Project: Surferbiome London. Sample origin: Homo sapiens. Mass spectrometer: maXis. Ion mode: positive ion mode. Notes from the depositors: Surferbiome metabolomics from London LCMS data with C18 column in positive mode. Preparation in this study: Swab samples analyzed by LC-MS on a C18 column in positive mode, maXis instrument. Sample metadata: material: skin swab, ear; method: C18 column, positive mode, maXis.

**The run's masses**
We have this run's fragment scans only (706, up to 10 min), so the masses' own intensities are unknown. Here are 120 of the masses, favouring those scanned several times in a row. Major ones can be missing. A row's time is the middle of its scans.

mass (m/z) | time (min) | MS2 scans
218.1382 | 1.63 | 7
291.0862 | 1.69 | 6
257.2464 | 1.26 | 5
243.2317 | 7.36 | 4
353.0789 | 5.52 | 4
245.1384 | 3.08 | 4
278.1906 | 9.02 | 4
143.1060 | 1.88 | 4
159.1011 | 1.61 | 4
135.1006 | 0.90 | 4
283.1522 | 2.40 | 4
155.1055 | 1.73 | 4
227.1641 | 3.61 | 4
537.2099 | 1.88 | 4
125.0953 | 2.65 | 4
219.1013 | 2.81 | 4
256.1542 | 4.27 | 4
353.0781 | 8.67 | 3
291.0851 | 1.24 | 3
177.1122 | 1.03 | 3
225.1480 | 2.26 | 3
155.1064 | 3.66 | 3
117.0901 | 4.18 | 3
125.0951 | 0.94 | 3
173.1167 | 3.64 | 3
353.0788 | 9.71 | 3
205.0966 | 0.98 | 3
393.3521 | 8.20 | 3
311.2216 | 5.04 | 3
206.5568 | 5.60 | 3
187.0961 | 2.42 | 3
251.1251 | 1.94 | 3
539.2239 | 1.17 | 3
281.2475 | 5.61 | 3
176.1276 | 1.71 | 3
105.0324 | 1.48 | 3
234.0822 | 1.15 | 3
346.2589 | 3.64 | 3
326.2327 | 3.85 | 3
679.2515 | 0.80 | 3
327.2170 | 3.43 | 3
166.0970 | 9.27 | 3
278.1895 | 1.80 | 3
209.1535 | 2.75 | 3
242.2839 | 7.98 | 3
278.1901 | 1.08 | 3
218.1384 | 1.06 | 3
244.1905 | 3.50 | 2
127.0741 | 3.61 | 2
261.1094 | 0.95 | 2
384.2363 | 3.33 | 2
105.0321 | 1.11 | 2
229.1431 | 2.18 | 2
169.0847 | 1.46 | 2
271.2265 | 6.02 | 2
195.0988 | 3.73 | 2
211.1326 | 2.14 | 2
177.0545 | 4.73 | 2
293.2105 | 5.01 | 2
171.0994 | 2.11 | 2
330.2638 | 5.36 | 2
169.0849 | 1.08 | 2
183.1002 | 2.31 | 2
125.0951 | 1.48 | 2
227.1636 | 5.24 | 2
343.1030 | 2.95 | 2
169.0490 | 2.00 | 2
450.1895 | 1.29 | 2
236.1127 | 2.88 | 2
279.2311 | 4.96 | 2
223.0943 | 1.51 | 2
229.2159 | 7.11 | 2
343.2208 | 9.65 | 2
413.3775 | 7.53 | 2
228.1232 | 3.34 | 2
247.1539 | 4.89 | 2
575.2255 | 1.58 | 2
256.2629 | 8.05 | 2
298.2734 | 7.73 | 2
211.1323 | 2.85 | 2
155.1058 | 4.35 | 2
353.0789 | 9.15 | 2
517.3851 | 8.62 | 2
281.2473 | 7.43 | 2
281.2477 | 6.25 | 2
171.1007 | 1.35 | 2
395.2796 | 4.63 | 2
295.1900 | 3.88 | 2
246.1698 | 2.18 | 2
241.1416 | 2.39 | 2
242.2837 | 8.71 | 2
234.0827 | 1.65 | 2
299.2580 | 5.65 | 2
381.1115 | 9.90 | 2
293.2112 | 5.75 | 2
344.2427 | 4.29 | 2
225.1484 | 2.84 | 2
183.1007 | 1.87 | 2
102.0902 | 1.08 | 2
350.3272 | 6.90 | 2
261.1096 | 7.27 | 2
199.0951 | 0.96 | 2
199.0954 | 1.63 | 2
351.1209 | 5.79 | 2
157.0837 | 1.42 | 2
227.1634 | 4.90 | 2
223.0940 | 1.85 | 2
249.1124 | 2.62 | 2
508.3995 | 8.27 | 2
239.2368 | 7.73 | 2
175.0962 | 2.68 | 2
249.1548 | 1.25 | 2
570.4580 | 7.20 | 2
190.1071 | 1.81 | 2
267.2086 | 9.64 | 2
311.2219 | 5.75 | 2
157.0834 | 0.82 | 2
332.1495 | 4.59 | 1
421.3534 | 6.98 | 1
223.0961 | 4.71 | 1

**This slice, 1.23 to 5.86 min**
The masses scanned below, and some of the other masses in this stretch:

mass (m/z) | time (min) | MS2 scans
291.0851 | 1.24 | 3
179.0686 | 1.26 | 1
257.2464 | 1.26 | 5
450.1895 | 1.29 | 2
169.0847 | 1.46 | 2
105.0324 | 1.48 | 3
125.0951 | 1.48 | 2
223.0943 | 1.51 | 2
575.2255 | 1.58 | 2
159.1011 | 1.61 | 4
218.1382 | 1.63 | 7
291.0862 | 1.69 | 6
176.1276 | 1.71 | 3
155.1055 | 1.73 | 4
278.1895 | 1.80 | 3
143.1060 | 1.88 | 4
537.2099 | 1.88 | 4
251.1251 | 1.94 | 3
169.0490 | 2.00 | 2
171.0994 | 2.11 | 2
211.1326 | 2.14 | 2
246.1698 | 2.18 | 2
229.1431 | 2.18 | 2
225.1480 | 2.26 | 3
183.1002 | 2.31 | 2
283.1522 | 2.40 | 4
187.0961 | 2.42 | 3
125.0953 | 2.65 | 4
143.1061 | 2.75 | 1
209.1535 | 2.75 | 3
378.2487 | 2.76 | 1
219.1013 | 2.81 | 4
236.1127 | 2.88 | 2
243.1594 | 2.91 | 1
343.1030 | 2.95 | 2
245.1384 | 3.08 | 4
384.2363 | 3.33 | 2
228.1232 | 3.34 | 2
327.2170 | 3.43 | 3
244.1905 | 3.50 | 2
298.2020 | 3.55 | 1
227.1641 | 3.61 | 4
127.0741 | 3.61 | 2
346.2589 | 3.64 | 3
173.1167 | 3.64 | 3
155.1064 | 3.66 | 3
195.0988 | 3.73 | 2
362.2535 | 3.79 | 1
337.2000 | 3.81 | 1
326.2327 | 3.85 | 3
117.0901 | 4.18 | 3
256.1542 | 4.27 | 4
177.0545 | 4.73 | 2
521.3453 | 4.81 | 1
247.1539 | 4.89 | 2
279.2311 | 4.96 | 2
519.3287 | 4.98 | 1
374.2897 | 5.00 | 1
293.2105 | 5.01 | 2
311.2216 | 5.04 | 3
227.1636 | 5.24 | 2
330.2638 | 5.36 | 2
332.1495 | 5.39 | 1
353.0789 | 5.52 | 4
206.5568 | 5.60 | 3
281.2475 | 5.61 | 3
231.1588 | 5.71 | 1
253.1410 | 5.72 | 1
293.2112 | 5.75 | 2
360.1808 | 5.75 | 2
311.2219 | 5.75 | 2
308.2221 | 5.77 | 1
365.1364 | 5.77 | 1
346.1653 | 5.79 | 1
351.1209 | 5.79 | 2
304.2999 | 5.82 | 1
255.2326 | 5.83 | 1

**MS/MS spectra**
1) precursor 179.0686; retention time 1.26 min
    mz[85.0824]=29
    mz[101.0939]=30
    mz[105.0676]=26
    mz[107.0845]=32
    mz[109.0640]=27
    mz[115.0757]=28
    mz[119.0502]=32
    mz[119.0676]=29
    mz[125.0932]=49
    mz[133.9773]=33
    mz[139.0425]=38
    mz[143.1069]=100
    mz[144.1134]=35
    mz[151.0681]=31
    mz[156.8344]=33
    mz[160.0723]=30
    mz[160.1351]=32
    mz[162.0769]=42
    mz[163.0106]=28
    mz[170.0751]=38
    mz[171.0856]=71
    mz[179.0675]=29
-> Ion formula probably C8H12NaO3+. This ion alone may not settle the call. Much of the strong signal is not assigned to this ion.

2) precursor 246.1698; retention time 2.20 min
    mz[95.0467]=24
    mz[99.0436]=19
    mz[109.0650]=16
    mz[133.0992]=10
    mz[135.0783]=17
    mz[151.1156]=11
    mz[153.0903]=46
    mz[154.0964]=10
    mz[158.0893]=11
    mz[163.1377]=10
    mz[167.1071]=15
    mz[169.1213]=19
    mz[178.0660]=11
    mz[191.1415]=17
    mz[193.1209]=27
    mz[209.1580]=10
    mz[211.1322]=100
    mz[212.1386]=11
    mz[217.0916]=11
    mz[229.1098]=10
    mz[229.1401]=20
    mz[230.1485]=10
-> Ion formula C12H24NO4+; adduct and structure open. (p = 1.00).
Peaks:
m/z 99.0436 C5H7O2+
m/z 109.0650 C7H9O+
m/z 153.0903 C9H13O2+
m/z 169.1213 C10H17O2+ loss of C2H7NO2
m/z 193.1209 C12H17O2+ loss of 2 H2O + NH3
m/z 211.1322 C12H19O3+ loss of H2O + NH3

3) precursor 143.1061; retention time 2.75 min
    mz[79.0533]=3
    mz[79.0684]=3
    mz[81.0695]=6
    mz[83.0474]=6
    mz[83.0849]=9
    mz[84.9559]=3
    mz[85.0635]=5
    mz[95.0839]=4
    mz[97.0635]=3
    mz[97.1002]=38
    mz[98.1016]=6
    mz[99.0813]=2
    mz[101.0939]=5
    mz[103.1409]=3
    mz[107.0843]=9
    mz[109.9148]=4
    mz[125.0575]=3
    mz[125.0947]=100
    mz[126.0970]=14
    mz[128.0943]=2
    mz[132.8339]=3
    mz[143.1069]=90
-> C8H15O2+; most likely C8H14O2 as [M+H]+. No structure assigned. (p = 0.95). Likely class: Lactones.
Structure candidates for C8H14O2 [M+H]+, most likely first:
CCCC1CCCC(=O)O1 21%
gamma-Octanolactone, CCCCC1CCC(=O)O1 12%
none of these 67%
Peaks:
m/z 81.0695 C6H9+ loss of C2H6O2
m/z 83.0849 C6H11+ loss of C2H4O2
m/z 85.0635 C5H9O+ loss of C3H6O
m/z 97.1002 C7H13+ loss of CH2O2
m/z 107.0843 C8H11+ loss of 2 H2O
m/z 125.0947 C8H13O+ loss of H2O
m/z 143.1069 C8H15O2+ (precursor)

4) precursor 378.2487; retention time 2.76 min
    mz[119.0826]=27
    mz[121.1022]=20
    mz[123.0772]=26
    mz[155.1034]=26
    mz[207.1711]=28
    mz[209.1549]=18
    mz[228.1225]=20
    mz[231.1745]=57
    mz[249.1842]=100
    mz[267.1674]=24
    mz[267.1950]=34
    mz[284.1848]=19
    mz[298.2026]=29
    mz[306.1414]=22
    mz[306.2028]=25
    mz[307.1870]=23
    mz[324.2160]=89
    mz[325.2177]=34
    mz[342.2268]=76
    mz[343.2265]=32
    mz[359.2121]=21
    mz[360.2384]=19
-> Ion formula probably C18H36NO7+.

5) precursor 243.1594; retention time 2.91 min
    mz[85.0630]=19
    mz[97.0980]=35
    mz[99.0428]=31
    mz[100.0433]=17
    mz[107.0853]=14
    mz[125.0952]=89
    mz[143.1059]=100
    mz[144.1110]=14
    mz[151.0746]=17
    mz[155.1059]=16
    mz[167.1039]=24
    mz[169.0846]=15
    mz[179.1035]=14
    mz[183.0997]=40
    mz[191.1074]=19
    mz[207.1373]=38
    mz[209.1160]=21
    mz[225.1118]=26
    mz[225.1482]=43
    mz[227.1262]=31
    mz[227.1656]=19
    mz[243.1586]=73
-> Ion formula probably C13H23O4+. (p = 0.86).
Peaks:
m/z 99.0428 C5H7O2+
m/z 107.0853 C8H11+
m/z 125.0952 C8H13O+
m/z 143.1059 C8H15O2+
m/z 155.1059 C9H15O2+ loss of C4H8O2
m/z 169.0846 C9H13O3+ loss of C4H10O
m/z 183.0997 C10H15O3+ loss of C3H8O
m/z 207.1373 C13H19O2+ loss of 2 H2O
m/z 209.1160 C12H17O3+
m/z 225.1482 C13H21O3+ loss of H2O
m/z 227.1262 C12H19O4+ loss of CH4
m/z 243.1586 C13H23O4+ (precursor)

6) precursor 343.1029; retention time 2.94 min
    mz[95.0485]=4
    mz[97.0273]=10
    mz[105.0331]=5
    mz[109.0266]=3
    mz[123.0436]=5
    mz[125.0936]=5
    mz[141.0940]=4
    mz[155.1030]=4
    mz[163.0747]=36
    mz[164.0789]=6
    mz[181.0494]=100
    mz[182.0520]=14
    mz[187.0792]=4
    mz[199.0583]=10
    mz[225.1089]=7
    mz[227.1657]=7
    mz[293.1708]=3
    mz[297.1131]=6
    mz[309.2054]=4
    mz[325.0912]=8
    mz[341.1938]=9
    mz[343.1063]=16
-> Ion formula C15H19O9+; adduct and structure open. (p = 0.99).
Peaks:
m/z 97.0273 C5H5O2+
m/z 105.0331 C7H5O+
m/z 123.0436 C7H7O2+
m/z 163.0747 C10H11O2+
m/z 181.0494 C9H9O4+
m/z 199.0583 C9H11O5+
m/z 325.0912 C15H17O8+ loss of H2O

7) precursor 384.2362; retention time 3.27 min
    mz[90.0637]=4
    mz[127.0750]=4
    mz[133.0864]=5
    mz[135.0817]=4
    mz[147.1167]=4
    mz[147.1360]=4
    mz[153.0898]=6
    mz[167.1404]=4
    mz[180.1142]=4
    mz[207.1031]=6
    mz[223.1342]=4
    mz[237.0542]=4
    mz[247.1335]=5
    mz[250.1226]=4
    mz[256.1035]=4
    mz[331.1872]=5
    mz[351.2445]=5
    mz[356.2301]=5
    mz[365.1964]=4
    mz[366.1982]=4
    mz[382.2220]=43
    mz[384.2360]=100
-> Fragments with one fitting formula: 147.1167 C11H15+, 133.0864 C6H13O3+.

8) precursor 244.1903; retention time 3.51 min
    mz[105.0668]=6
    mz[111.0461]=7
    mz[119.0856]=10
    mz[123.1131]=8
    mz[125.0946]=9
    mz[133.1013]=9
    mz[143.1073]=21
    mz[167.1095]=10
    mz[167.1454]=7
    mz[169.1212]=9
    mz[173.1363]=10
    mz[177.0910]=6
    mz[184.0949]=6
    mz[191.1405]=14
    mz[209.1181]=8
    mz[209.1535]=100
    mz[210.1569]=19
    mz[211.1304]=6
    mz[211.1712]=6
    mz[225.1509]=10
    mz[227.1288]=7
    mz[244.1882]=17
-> Ion formula C13H26NO3+; adduct and structure open. (p = 0.97).
Peaks:
m/z 119.0856 C9H11+
m/z 133.1013 C10H13+
m/z 169.1212 C10H17O2+ loss of C3H9NO
m/z 209.1535 C13H21O2+ loss of H2O + NH3
m/z 244.1882 C13H26NO3+ (precursor)

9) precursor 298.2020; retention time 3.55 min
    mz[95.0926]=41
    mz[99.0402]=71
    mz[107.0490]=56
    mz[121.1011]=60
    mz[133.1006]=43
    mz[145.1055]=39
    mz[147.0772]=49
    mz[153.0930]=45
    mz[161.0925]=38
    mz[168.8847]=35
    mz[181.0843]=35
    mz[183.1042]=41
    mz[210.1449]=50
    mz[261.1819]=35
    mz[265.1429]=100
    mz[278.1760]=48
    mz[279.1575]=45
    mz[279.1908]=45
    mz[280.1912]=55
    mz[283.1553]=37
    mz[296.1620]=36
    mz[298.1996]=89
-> Ion formula probably C16H28NO4+. Much of the strong signal is not assigned to this ion.

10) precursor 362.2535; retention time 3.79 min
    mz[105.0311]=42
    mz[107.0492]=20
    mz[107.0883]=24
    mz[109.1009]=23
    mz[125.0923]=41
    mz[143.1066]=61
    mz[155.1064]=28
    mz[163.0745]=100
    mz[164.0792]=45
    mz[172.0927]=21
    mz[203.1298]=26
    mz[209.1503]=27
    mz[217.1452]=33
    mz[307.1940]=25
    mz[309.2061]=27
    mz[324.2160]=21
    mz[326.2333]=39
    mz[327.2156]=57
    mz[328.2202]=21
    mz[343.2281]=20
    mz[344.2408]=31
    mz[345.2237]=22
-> Ion formula probably C18H36NO6+. A better scan would help confirm this.

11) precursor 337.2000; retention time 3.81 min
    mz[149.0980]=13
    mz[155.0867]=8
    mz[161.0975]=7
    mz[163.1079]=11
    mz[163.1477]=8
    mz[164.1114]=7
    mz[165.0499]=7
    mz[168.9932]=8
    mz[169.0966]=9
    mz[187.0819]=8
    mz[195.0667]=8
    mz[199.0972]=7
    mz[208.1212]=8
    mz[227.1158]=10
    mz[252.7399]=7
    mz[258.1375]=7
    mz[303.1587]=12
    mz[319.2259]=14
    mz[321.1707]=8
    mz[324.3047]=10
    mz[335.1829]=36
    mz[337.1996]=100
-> Fragments with one fitting formula: 163.1477 C12H19+.

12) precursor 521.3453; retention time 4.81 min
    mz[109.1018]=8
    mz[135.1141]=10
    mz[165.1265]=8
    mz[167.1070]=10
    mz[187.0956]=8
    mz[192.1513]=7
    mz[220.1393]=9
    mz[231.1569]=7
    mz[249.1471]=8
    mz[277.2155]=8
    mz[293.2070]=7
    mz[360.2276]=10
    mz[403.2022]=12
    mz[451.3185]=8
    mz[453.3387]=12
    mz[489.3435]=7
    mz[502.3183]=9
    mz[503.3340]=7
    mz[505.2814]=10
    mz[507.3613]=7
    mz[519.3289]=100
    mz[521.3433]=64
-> Ion formula probably C28H50NaO7+.

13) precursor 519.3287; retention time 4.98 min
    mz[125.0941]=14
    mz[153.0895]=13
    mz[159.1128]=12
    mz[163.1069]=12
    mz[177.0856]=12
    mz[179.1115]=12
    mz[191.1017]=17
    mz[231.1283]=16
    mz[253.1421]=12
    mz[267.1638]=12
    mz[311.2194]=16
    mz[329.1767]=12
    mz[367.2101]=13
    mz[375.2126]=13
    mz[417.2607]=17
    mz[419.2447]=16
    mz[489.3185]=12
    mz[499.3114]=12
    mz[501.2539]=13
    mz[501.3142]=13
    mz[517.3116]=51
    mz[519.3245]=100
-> Formula candidates: C26H43N6O5+, score 0.12. Losses from the precursor: H2O to 501.3142. Fragments with one fitting formula: 163.1069 C6H15N2O3+.

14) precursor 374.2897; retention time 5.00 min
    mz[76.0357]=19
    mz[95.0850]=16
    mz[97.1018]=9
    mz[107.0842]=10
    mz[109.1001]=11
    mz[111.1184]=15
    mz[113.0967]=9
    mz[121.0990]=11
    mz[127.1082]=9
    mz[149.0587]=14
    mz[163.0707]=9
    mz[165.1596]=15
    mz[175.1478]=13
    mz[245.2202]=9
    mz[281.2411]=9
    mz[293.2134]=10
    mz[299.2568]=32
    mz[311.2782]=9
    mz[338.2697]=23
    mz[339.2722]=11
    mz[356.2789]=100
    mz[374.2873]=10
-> Ion formula probably C20H40NO5+. (p = 0.86).
Peaks:
m/z 95.0850 C7H11+
m/z 107.0842 C8H11+
m/z 109.1001 C8H13+
m/z 149.0587 C9H9O2+
m/z 175.1478 C13H19+
m/z 299.2568 C18H35O3+ loss of C2H5NO2
m/z 356.2789 C20H38NO4+ loss of H2O
m/z 374.2873 C20H40NO5+ (precursor)

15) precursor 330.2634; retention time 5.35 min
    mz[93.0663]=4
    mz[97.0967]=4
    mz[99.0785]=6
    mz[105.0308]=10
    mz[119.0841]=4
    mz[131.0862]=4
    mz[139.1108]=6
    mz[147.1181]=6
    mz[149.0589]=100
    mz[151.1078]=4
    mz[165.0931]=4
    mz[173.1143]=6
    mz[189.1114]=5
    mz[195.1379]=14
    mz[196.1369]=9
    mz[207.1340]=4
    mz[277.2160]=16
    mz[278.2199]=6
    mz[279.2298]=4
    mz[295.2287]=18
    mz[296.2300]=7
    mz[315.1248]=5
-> Ion formula C18H36NO4+; adduct and structure open. (p = 0.91).
Peaks:
m/z 119.0841 C9H11+
m/z 139.1108 C9H15O+
m/z 149.0589 C9H9O2+
m/z 189.1114 C9H17O4+
m/z 277.2160 C18H29O2+ loss of 2 H2O + NH3

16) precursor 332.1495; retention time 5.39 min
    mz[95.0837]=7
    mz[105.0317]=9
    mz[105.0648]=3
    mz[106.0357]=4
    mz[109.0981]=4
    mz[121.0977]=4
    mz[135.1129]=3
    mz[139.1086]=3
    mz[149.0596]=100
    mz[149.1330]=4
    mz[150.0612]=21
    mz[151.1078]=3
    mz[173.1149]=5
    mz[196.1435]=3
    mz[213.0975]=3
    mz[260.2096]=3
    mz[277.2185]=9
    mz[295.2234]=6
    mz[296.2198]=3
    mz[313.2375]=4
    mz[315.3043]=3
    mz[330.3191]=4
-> Ion formula C18H22NO5+; adduct and structure open. (p = 0.94).
Peaks:
m/z 149.0596 C9H9O2+

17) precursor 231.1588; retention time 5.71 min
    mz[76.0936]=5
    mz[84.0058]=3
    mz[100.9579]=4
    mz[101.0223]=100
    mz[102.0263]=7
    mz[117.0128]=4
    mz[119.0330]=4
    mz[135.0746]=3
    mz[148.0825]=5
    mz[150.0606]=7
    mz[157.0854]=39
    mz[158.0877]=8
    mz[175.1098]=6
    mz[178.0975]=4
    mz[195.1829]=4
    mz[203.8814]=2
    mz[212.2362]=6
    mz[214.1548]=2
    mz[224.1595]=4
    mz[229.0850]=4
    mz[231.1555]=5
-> Tentatively Dibutyl succinate, CCCCOC(=O)CCC(=O)OCCCC (C12H22O4, [M+H]+). A better scan would help confirm this. (p = 0.70).
Structure candidates for C12H22O4 [M+H]+, most likely first:
Dibutyl succinate, CCCCOC(=O)CCC(=O)OCCCC 70%
none of these 30%
Peaks:
m/z 101.0223 C4H5O3+
m/z 119.0330 C4H7O4+
m/z 157.0854 C8H13O3+ loss of C4H10O
m/z 231.1555 C12H23O4+ (precursor)

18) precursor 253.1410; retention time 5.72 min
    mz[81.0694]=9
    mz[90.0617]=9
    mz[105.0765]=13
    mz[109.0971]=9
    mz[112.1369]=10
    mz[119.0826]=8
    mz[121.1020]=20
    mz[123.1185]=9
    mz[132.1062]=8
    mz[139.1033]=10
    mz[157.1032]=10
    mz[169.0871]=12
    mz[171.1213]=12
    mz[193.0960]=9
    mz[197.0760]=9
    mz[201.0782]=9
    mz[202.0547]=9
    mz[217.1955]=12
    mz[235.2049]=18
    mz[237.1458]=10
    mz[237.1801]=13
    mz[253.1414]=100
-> Comes out with scan 17, and together they fit one molecule, C12H22O4, as [M+H]+ there and [M+Na]+ here. The ion is then C12H22NaO4+.

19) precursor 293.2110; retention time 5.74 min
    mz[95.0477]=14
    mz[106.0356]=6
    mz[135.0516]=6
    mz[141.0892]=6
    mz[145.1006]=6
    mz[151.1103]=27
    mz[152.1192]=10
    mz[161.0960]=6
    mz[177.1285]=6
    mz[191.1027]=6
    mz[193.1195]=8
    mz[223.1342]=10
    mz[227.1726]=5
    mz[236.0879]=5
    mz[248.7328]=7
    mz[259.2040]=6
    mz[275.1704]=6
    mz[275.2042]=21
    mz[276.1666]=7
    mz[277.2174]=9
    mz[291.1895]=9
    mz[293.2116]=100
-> Ion formula C18H29O3+; adduct and structure open.

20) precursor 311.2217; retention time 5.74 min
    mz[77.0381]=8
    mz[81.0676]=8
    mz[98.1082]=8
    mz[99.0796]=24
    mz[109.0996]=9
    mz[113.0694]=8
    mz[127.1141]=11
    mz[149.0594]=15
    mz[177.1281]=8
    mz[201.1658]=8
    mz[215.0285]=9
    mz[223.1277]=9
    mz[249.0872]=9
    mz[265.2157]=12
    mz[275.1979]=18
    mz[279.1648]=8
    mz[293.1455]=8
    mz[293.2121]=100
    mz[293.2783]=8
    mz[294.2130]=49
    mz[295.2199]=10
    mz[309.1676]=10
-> Ion formula C18H31O4+; adduct and structure open.

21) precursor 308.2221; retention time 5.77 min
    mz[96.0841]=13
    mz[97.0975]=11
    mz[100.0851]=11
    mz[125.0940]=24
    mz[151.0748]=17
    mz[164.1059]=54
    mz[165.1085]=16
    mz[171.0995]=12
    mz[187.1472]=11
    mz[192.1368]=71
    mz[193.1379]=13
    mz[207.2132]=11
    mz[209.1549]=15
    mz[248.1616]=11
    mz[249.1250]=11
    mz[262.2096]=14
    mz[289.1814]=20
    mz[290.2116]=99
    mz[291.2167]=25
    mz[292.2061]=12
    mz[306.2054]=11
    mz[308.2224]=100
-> Ion formula C18H30NO3+; adduct and structure open.

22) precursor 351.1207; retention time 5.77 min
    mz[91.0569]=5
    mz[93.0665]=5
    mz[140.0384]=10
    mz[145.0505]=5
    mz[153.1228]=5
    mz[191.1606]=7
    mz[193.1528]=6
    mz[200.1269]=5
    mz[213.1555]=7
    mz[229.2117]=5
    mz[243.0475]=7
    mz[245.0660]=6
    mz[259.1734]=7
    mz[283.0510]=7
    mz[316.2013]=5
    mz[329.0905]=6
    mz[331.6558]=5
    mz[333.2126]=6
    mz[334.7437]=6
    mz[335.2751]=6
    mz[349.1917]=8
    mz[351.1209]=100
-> Ion formula probably C19H20NaO5+. This ion alone may not settle the call.

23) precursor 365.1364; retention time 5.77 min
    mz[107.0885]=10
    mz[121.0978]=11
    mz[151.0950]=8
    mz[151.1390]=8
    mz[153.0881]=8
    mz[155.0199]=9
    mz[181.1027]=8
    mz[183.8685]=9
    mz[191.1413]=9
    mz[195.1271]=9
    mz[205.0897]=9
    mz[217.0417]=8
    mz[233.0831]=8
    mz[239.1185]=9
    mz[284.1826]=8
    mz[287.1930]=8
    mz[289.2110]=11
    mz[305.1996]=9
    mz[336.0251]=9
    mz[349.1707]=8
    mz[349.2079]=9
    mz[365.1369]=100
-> Ion formula C20H22NaO5+; adduct and structure open. This ion alone may not settle the call.

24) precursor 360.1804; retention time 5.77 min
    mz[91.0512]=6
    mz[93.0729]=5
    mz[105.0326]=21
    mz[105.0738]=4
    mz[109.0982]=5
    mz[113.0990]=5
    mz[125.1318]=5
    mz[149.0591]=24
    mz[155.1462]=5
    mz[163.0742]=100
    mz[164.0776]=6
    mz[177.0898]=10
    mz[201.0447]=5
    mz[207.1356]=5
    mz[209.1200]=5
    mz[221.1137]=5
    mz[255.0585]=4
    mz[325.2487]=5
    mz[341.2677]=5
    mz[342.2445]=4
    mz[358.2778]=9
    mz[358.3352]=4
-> [M+NH4]+ of C20H22O5; probably Di(propylene glycol) dibenzoate, CC(COCC(C)OC(=O)c1ccccc1)OC(=O)c1ccccc1 or a near isomer. (p = 0.74). Likely class: Benzene and substituted derivatives.
Structure candidates for C20H22O5 [M+NH4]+, most likely first:
Di(propylene glycol) dibenzoate, CC(COCC(C)OC(=O)c1ccccc1)OC(=O)c1ccccc1 43%
2-(2-benzoyloxypropoxy)propyl benzoate, CC(COC(=O)c1ccccc1)OCC(C)OC(=O)c1ccccc1 13%
none of these 44%
Peaks:
m/z 105.0326 C7H5O+
m/z 125.1318 C9H17+
m/z 149.0591 C9H9O2+
m/z 163.0742 C10H11O2+
m/z 177.0898 C11H13O2+

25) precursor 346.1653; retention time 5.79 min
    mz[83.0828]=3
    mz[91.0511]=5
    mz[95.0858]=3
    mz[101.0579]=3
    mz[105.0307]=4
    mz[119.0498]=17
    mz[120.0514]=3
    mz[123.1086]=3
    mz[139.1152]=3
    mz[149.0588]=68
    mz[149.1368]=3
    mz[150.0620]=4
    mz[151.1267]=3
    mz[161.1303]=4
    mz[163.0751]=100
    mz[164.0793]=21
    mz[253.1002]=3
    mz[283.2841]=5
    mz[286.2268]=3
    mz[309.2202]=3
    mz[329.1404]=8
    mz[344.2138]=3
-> Ion formula C19H24NO5+; adduct and structure open. A better scan would help confirm this. (p = 0.92).
Peaks:
m/z 149.0588 C9H9O2+
m/z 163.0751 C10H11O2+

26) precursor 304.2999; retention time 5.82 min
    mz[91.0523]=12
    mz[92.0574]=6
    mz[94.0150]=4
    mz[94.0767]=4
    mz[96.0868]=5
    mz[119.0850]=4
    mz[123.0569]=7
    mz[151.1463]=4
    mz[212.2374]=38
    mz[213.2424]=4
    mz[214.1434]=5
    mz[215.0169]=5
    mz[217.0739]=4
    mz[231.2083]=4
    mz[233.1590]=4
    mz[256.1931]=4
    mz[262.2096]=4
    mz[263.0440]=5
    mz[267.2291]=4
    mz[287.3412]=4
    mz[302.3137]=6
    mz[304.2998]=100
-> Tentatively Benzododecinium, CCCCCCCCCCCC[N+](C)(C)Cc1ccccc1 or a related isomer (C21H38N, [M]+).

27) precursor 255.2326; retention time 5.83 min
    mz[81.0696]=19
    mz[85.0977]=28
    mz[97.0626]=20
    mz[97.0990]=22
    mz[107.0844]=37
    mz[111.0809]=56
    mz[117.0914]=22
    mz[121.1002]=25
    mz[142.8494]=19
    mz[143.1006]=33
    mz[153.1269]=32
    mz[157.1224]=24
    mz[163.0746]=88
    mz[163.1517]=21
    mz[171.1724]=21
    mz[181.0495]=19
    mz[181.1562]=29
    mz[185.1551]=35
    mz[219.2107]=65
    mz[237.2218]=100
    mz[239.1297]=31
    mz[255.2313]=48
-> Ion formula C16H31O2+; adduct and structure open. Much of the strong signal is not assigned to this ion.

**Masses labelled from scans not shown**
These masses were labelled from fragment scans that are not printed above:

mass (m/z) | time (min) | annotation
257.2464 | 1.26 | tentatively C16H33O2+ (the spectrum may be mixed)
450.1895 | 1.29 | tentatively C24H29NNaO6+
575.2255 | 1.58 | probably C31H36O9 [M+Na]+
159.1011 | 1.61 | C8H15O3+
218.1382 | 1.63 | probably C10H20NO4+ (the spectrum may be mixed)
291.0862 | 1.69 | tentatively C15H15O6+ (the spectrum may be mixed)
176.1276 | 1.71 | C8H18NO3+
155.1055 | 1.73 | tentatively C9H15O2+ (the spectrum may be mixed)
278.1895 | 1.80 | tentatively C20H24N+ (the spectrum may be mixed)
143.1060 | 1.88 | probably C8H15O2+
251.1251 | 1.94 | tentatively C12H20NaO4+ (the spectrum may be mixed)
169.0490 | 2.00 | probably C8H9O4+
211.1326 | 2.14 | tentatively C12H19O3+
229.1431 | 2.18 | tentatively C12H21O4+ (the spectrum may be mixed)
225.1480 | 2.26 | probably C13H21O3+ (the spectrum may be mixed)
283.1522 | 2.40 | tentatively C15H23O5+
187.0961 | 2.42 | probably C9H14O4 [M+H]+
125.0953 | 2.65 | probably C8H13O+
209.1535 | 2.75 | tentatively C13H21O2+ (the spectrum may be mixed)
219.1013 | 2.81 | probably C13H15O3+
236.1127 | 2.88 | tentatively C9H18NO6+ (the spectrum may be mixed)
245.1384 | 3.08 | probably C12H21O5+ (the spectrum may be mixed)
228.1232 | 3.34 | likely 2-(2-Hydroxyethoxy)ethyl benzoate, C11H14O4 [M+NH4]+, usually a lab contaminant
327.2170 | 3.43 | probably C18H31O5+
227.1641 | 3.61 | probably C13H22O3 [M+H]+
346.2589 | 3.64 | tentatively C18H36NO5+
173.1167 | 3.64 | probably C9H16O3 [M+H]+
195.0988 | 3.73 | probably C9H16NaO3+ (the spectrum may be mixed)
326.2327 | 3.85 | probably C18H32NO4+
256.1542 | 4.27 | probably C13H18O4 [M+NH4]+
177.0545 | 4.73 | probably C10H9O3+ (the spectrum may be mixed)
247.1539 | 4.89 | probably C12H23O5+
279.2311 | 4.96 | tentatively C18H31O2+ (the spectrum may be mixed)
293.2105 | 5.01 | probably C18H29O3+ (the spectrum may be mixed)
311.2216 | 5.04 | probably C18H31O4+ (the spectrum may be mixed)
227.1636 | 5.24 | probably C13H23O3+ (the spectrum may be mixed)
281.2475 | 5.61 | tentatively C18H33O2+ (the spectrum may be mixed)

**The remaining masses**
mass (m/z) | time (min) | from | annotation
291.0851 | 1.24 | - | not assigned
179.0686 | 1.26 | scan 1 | tentatively C8H12NaO3+ (the spectrum may be mixed)
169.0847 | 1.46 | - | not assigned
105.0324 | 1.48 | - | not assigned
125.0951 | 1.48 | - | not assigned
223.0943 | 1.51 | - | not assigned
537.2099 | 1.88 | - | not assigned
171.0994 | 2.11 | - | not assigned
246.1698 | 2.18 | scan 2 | C12H24NO4+
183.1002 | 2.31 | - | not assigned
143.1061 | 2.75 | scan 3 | probably C8H14O2 [M+H]+
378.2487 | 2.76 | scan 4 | tentatively C18H36NO7+
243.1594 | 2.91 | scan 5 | tentatively C13H23O4+
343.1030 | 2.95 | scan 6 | C15H19O9+
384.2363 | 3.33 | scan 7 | not assigned
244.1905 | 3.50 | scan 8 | C13H26NO3+
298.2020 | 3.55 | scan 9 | tentatively C16H28NO4+ (the spectrum may be mixed)
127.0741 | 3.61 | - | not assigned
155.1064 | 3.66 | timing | probably [M+H-H2O]+ of the molecule that gives 173.1167 (C9H16O3)
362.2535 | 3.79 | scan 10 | tentatively C18H36NO6+
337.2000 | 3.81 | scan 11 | not assigned
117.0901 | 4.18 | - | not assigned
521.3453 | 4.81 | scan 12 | tentatively C28H50NaO7+
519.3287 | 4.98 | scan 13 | not assigned
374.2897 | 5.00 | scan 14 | tentatively C20H40NO5+
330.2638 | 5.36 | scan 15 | C18H36NO4+
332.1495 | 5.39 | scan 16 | C18H22NO5+
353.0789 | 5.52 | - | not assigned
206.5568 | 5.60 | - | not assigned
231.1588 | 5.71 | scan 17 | tentatively Dibutyl succinate, C12H22O4 [M+H]+, usually a lab contaminant
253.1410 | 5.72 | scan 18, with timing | probably [M+Na]+ of the molecule that gives 231.1588 (tentatively Dibutyl succinate), usually a lab contaminant
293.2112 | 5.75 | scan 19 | probably C18H29O3+
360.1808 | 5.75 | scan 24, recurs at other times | likely Di(propylene glycol) dibenzoate or an isomer, C20H22O5 [M+NH4]+, usually a lab contaminant (perhaps background, or a peak's tail)
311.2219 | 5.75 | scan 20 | probably C18H31O4+
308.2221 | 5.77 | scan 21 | probably C18H30NO3+
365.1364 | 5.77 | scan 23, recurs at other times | probably C20H22NaO5+ (perhaps background, or a peak's tail)
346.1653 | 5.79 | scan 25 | probably C19H24NO5+
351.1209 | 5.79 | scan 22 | tentatively C19H20NaO5+
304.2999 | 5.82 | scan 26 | tentatively Benzododecinium or an isomer, C21H38N [M]+, usually a lab contaminant
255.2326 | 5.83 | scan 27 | probably C16H31O2+ (the spectrum may be mixed)

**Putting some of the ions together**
- At 3.64 min, 2 masses probably come from one molecule, C9H16O3: 173.1167 [M+H]+ and 155.1064 [M+H-H2O]+.
- At 5.71 min, 2 masses probably come from one molecule, tentatively Dibutyl succinate (C12H22O4), usually a lab contaminant: 231.1588 [M+H]+ and 253.1410 [M+Na]+.